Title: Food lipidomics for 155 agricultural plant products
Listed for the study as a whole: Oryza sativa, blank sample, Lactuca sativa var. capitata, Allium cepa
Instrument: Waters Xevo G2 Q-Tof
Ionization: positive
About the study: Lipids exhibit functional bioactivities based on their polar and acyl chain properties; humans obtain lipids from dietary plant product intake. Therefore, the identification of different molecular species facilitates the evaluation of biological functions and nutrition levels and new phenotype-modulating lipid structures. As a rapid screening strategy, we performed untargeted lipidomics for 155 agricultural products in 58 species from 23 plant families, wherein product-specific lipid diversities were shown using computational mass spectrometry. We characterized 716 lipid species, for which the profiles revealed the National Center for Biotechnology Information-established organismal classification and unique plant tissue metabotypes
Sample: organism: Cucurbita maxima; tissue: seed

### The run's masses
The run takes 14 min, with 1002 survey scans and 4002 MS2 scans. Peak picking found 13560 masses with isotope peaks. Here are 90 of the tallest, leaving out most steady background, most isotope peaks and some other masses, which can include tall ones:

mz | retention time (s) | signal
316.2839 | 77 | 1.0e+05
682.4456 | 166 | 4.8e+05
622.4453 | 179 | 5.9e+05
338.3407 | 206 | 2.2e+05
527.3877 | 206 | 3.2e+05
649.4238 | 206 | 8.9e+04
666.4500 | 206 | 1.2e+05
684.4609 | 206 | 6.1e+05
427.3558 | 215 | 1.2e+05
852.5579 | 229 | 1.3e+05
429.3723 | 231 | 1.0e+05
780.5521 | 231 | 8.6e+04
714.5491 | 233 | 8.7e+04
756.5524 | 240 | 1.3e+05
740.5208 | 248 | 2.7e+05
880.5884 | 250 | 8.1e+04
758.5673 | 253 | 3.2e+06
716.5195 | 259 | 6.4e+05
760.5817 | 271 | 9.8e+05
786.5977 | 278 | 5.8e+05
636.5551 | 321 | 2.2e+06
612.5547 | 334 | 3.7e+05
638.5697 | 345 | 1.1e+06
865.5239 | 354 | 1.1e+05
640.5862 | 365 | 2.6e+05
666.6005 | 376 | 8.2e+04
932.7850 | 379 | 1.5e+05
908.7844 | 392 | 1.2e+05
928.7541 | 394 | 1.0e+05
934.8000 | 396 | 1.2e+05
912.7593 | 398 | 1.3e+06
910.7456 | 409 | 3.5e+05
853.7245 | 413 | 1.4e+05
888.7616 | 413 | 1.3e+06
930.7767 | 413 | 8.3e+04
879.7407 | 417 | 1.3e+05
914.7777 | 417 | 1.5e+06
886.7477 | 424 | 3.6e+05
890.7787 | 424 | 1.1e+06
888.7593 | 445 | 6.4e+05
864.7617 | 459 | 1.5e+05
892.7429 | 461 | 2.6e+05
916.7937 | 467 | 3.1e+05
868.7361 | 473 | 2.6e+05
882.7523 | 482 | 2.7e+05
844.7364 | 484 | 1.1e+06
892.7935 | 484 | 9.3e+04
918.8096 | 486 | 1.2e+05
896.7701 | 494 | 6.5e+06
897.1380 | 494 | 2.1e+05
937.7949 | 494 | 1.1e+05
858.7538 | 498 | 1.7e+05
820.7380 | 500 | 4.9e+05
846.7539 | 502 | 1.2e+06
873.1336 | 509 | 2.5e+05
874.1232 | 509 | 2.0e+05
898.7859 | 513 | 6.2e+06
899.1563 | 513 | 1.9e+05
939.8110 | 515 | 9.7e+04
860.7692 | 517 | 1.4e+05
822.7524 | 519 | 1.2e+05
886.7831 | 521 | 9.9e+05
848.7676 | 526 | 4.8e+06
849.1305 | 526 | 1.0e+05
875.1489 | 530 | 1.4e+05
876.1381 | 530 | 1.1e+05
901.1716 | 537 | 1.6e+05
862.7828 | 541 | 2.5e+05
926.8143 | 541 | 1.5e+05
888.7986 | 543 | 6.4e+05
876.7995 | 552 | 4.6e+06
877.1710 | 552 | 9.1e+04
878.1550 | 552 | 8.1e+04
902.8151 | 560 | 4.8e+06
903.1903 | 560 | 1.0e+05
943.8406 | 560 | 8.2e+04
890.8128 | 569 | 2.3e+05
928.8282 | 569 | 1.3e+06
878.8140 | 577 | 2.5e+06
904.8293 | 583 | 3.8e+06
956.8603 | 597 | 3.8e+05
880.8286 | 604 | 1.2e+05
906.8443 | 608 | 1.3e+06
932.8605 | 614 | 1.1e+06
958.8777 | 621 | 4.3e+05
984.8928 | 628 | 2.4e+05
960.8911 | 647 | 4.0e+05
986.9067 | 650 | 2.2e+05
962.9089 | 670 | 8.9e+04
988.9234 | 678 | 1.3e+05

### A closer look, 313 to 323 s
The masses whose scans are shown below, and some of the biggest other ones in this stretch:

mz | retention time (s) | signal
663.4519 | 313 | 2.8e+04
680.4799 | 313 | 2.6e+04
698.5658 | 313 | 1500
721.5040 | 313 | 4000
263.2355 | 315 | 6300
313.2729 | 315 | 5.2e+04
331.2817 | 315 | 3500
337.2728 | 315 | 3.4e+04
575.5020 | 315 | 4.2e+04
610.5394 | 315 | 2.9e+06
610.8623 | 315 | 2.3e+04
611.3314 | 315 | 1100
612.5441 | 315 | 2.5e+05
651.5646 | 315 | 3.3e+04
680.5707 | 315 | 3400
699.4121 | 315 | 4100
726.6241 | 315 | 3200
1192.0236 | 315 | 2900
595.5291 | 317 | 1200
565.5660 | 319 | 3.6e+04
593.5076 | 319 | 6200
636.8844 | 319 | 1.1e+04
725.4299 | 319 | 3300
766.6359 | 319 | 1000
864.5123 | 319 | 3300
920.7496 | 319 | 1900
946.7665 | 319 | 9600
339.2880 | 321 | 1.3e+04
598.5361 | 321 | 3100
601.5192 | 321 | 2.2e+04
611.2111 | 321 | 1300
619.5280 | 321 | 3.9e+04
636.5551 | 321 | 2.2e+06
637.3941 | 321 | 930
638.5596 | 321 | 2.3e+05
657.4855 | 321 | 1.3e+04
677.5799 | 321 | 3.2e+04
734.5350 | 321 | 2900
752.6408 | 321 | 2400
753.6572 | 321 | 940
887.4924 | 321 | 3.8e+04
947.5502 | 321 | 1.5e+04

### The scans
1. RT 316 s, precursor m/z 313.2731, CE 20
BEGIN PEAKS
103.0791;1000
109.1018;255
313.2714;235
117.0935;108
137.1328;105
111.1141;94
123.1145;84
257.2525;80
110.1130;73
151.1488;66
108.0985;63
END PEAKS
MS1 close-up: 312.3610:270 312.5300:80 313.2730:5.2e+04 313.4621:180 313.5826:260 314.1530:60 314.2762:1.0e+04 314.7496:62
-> Composition C19H37O3+; not identified further. May be an in-source fragment. Much of the strong signal is not assigned to this ion.

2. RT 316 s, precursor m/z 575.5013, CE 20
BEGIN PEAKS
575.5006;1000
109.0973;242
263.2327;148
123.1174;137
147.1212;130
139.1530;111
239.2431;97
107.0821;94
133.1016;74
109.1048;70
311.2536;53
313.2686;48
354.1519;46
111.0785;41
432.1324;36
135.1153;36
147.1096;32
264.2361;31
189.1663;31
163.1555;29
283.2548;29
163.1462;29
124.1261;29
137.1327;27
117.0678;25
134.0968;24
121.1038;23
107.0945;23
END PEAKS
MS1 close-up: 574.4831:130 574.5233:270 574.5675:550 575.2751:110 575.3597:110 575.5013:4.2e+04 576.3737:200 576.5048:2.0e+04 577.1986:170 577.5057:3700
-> By mass alone: 163.1555 C6H19N4O+, 137.1327 C10H17+, 134.0968 C9H12N+, 133.1016 C10H13+, 123.1174 C9H15+.

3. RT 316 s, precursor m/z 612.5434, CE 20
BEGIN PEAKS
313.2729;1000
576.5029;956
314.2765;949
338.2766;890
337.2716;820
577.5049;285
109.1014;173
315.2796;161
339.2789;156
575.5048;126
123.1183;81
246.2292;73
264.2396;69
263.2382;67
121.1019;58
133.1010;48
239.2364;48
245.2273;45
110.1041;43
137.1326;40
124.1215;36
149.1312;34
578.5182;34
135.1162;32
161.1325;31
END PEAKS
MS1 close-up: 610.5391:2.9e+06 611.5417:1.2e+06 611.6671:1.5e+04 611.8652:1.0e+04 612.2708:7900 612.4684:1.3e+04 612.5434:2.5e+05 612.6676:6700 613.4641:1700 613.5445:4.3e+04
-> Composition C37H72NO5+; not identified further. Estimated probability 0.96. Likely class: Glycerolipids. What was isolated is the M+2 isotope of that ion.

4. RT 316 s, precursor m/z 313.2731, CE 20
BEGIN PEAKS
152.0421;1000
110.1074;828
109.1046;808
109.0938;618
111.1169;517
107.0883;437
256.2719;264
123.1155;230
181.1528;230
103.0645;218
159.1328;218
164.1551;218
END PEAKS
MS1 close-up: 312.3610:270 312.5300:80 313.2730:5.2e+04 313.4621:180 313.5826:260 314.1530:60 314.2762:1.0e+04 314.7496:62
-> Composition C19H37O3+; not identified further. May be an in-source fragment. Much of the strong signal is not assigned to this ion.

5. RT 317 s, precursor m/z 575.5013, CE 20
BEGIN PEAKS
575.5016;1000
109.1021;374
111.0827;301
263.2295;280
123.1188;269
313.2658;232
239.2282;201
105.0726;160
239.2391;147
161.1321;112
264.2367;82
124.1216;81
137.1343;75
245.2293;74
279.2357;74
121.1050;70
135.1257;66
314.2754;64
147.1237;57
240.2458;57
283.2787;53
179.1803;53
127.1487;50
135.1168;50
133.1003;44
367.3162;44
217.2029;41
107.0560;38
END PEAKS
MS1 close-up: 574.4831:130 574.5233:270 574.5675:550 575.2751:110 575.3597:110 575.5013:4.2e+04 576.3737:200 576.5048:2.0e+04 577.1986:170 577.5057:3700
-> Tentative composition C37H67O4+.

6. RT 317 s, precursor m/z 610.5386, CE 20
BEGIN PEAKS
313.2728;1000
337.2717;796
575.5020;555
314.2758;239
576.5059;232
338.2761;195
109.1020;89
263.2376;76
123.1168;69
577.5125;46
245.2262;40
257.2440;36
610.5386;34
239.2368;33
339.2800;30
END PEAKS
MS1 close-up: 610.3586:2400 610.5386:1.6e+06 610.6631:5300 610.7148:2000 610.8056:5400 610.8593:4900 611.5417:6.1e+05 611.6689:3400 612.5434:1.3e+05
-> The fragments point to diacylglycerol: DG 16:0_18:2, C37H68O5, [M+NH4]+.
Peak assignments: 109.1020 = C8H13+; 123.1168 = C9H15+; 245.2262 = C18H29+; 263.2376 = C18H31O+; 313.2728 = C19H37O3+; 337.2717 = C21H37O3+; 575.5020 = C37H67O4+; 610.5386 = precursor

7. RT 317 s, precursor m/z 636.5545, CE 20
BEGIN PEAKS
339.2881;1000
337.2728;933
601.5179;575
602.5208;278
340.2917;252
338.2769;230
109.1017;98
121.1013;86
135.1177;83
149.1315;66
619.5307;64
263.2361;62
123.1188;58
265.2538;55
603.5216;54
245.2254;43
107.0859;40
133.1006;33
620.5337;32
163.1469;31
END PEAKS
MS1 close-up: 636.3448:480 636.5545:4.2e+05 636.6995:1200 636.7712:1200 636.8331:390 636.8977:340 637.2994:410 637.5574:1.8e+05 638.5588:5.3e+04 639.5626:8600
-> DG 18:1_18:2, C39H70O5, [M+NH4]+; diacylglycerol by its class-specific fragments.
Peak assignments: 109.1017 = C8H13+; 121.1013 = C9H13+; 135.1177 = C10H15+; 149.1315 = C11H17+; 245.2254 = C18H29+; 263.2361 = C18H31O+; 265.2538 = C18H33O+; 337.2728 = C21H37O3+; 339.2881 = C21H39O3+; 601.5179 = C39H69O4+; 619.5307 = C39H71O5+

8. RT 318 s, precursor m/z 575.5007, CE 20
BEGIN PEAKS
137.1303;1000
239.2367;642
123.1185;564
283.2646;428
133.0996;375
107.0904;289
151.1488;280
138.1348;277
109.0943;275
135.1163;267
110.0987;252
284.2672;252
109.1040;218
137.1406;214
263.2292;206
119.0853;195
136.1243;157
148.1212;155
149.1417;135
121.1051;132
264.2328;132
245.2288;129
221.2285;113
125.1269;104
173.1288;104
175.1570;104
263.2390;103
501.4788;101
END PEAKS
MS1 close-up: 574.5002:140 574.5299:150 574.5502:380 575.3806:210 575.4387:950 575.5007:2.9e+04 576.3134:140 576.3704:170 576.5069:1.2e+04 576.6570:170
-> Comes out with scan 6, which has this ion among its fragments, so it may be a piece broken off in the ion source. Without that clue: Tentative composition C37H67O4+.

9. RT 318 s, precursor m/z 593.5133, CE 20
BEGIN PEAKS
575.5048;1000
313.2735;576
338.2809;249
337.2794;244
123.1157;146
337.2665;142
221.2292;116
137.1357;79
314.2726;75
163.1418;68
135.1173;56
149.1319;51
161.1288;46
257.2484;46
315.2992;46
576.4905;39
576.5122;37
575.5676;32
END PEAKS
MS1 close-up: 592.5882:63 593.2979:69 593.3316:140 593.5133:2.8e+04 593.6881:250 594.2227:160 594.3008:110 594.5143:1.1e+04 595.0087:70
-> Tentative composition C37H69O5+.
Peak assignments: 123.1157 = C9H15+; 135.1173 = C10H15+; 149.1319 = C11H17+; 257.2484 = C16H33O2+; 313.2735 = C19H37O3+; 575.5048 = C37H67O4+

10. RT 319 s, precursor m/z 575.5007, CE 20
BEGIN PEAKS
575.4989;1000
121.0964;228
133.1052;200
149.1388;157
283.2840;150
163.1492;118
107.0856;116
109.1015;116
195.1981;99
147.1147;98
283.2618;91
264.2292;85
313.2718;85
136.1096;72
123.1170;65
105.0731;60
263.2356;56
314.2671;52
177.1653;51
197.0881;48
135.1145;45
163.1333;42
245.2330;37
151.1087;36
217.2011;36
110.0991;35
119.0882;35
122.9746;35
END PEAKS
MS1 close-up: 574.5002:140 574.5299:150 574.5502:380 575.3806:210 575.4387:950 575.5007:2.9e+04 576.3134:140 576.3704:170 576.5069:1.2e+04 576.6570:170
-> Elutes with scan 6, which has this ion among its fragments, so it may be a piece formed before the scan. Going by this scan only: Tentative composition C37H67O4+.

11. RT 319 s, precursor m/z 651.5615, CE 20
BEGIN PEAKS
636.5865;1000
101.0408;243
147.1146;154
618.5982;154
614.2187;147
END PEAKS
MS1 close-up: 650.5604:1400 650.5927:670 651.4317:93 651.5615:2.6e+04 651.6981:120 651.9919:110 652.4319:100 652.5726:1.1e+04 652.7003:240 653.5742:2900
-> Tentative composition C39H75N2O5+. This ion alone may not settle the call. Much of the strong signal is not assigned to this ion.

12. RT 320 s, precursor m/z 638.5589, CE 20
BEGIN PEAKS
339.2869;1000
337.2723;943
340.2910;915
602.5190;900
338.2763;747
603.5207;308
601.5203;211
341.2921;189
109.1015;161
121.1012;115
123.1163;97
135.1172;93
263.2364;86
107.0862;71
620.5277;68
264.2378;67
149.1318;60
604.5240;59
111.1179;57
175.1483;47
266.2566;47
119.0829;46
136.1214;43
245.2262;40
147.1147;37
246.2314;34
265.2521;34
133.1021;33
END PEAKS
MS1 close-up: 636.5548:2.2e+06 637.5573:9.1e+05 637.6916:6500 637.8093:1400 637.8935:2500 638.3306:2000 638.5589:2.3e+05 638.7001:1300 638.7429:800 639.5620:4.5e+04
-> Tentative composition C39H74NO5+. What was isolated is the M+2 isotope of that ion.

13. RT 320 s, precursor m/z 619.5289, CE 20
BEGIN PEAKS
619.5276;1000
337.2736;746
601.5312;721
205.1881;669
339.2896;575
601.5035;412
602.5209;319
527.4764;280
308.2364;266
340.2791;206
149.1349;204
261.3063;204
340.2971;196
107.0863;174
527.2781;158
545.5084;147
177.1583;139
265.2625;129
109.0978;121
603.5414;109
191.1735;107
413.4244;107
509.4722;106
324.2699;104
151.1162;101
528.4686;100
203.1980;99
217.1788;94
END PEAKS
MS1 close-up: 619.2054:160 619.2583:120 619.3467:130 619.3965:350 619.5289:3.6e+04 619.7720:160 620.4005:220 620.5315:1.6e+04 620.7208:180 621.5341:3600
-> Tentative composition C39H71O5+.

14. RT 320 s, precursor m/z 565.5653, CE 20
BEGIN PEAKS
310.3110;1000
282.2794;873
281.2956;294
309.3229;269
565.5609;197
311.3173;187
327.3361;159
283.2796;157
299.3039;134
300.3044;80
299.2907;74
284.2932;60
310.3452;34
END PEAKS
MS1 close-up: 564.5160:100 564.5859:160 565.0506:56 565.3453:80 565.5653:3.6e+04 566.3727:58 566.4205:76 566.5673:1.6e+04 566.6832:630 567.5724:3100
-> [M+H]+ of C36H72N2O2; probably N-[2-(hexadecanoylamino)ethyl]octadecanamide, CCCCCCCCCCCCCCCCCC(=O)NCCNC(=O)CCCCCCCCCCCCCCC or a near isomer. Estimated probability 0.73. Likely class: Fatty Acyls.
Peak assignments: 281.2956 = C18H37N2+; 282.2794 = C18H36NO+; 284.2932 = C18H38NO+; 299.3039 = C18H39N2O+; 310.3110 = C20H40NO+; 327.3361 = C20H43N2O+; 565.5609 = precursor

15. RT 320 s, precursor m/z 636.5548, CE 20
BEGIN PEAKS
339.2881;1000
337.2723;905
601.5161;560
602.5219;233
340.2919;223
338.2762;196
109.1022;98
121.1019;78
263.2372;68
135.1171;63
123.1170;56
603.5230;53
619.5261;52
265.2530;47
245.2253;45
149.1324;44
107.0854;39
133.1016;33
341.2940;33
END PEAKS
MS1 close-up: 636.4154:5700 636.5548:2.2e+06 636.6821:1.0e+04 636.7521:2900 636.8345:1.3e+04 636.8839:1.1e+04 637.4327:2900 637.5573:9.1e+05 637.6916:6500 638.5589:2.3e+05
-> [M+NH4]+ of DG 18:1_18:2, C39H70O5 (rule-based lipid annotation). Double-bond positions are not determined.
Peak assignments: 109.1022 = C8H13+; 121.1019 = C9H13+; 123.1170 = C9H15+; 135.1171 = C10H15+; 149.1324 = C11H17+; 245.2253 = C18H29+; 263.2372 = C18H31O+; 265.2530 = C18H33O+; 337.2723 = C21H37O3+; 339.2881 = C21H39O3+; 601.5161 = C39H69O4+; 619.5261 = C39H71O5+

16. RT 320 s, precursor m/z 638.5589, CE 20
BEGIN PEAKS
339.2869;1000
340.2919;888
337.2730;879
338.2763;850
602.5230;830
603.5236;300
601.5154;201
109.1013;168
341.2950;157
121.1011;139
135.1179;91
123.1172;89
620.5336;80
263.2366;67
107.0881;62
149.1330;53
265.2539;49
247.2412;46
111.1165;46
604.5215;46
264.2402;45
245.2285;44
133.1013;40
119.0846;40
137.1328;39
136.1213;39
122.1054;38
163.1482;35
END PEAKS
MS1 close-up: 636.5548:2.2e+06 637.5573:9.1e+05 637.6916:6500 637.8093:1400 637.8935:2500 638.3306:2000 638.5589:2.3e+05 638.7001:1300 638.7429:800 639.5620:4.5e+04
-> Tentative composition C39H74NO5+. What was isolated is the M+2 isotope of that ion. Estimated probability 0.77.

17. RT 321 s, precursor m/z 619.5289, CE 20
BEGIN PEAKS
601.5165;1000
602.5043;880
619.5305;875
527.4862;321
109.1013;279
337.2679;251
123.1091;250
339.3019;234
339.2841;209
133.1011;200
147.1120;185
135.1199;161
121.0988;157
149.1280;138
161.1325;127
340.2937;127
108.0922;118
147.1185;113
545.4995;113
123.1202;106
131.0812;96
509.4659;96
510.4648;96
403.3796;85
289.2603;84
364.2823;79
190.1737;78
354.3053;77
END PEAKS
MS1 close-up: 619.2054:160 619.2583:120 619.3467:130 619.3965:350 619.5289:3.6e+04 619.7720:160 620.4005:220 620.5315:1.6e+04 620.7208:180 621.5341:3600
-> Ion C39H71O5+, likely [M+H]+ of C39H70O5; structure open.

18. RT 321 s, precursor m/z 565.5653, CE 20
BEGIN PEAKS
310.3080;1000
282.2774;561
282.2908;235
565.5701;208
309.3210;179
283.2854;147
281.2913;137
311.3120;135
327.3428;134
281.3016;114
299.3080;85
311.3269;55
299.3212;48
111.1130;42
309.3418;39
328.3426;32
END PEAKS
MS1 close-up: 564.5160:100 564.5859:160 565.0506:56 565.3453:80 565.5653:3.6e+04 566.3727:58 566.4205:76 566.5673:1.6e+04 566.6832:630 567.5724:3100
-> Composition C36H73N2O2+; not identified further. This scan alone may not settle the call.

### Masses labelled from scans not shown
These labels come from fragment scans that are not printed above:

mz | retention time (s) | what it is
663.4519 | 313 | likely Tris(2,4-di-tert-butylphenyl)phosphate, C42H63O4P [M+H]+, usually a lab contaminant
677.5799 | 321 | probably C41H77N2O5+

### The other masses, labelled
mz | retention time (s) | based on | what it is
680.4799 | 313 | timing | probably [M+NH4]+ of the molecule that gives 663.4519 (likely Tris(2,4-di-tert-butylphenyl)phosphate), usually a lab contaminant
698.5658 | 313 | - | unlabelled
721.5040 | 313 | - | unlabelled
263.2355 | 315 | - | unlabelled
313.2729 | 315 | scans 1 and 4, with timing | C19H37O3+, probably an in-source fragment of the molecule that gives 610.5394 (DG 16:0_18:2)
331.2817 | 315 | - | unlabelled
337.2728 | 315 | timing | probably an in-source fragment of the molecule that gives 610.5394 (DG 16:0_18:2)
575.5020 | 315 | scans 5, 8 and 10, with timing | C37H67O4+, probably an in-source fragment of the molecule that gives 610.5394 (DG 16:0_18:2)
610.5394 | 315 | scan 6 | DG 16:0_18:2, C37H68O5 [M+NH4]+
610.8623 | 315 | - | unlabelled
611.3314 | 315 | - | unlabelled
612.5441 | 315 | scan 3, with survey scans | probably an isotope peak of 610.5394
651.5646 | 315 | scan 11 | tentatively C39H75N2O5+ (the spectrum may be mixed)
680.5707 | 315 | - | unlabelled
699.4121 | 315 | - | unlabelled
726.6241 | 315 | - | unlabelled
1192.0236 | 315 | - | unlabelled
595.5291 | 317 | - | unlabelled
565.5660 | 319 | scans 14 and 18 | likely N-[2-(hexadecanoylamino)ethyl]octadecanamide or an isomer, C36H72N2O2 [M+H]+, usually a lab contaminant
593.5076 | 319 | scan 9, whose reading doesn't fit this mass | unlabelled
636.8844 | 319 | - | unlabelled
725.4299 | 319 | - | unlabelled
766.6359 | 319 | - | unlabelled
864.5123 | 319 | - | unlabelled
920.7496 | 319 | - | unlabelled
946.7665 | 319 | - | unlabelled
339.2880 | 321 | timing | probably an in-source fragment of the molecule that gives 636.5551 (DG 18:1_18:2)
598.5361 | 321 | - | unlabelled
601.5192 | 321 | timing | probably an in-source fragment of the molecule that gives 636.5551 (DG 18:1_18:2)
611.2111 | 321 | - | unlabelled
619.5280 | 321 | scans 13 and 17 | probably C39H70O5 [M+H]+
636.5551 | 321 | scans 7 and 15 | DG 18:1_18:2, C39H70O5 [M+NH4]+
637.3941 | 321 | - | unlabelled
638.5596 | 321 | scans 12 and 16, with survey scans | probably an isotope peak of 636.5551
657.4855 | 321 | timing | probably [M+K]+ of the molecule that gives 636.5551 (DG 18:1_18:2)
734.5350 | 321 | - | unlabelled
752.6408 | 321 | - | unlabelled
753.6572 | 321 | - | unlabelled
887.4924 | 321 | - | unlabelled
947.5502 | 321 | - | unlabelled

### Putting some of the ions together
- At 313 s, 2 masses probably come from one molecule, likely Tris(2,4-di-tert-butylphenyl)phosphate (C42H63O4P), usually a lab contaminant: 663.4519 [M+H]+ and 680.4799 [M+NH4]+.
- At 315 s, 4 masses probably come from one molecule, DG 16:0_18:2 (C37H68O5): 610.5394 [M+NH4]+, 313.2729 fragment, 337.2728 fragment and 575.5020 fragment.
- At 321 s, 4 masses probably come from one molecule, DG 18:1_18:2 (C39H70O5): 636.5551 [M+NH4]+, 657.4855 [M+K]+, 339.2880 fragment and 601.5192 fragment.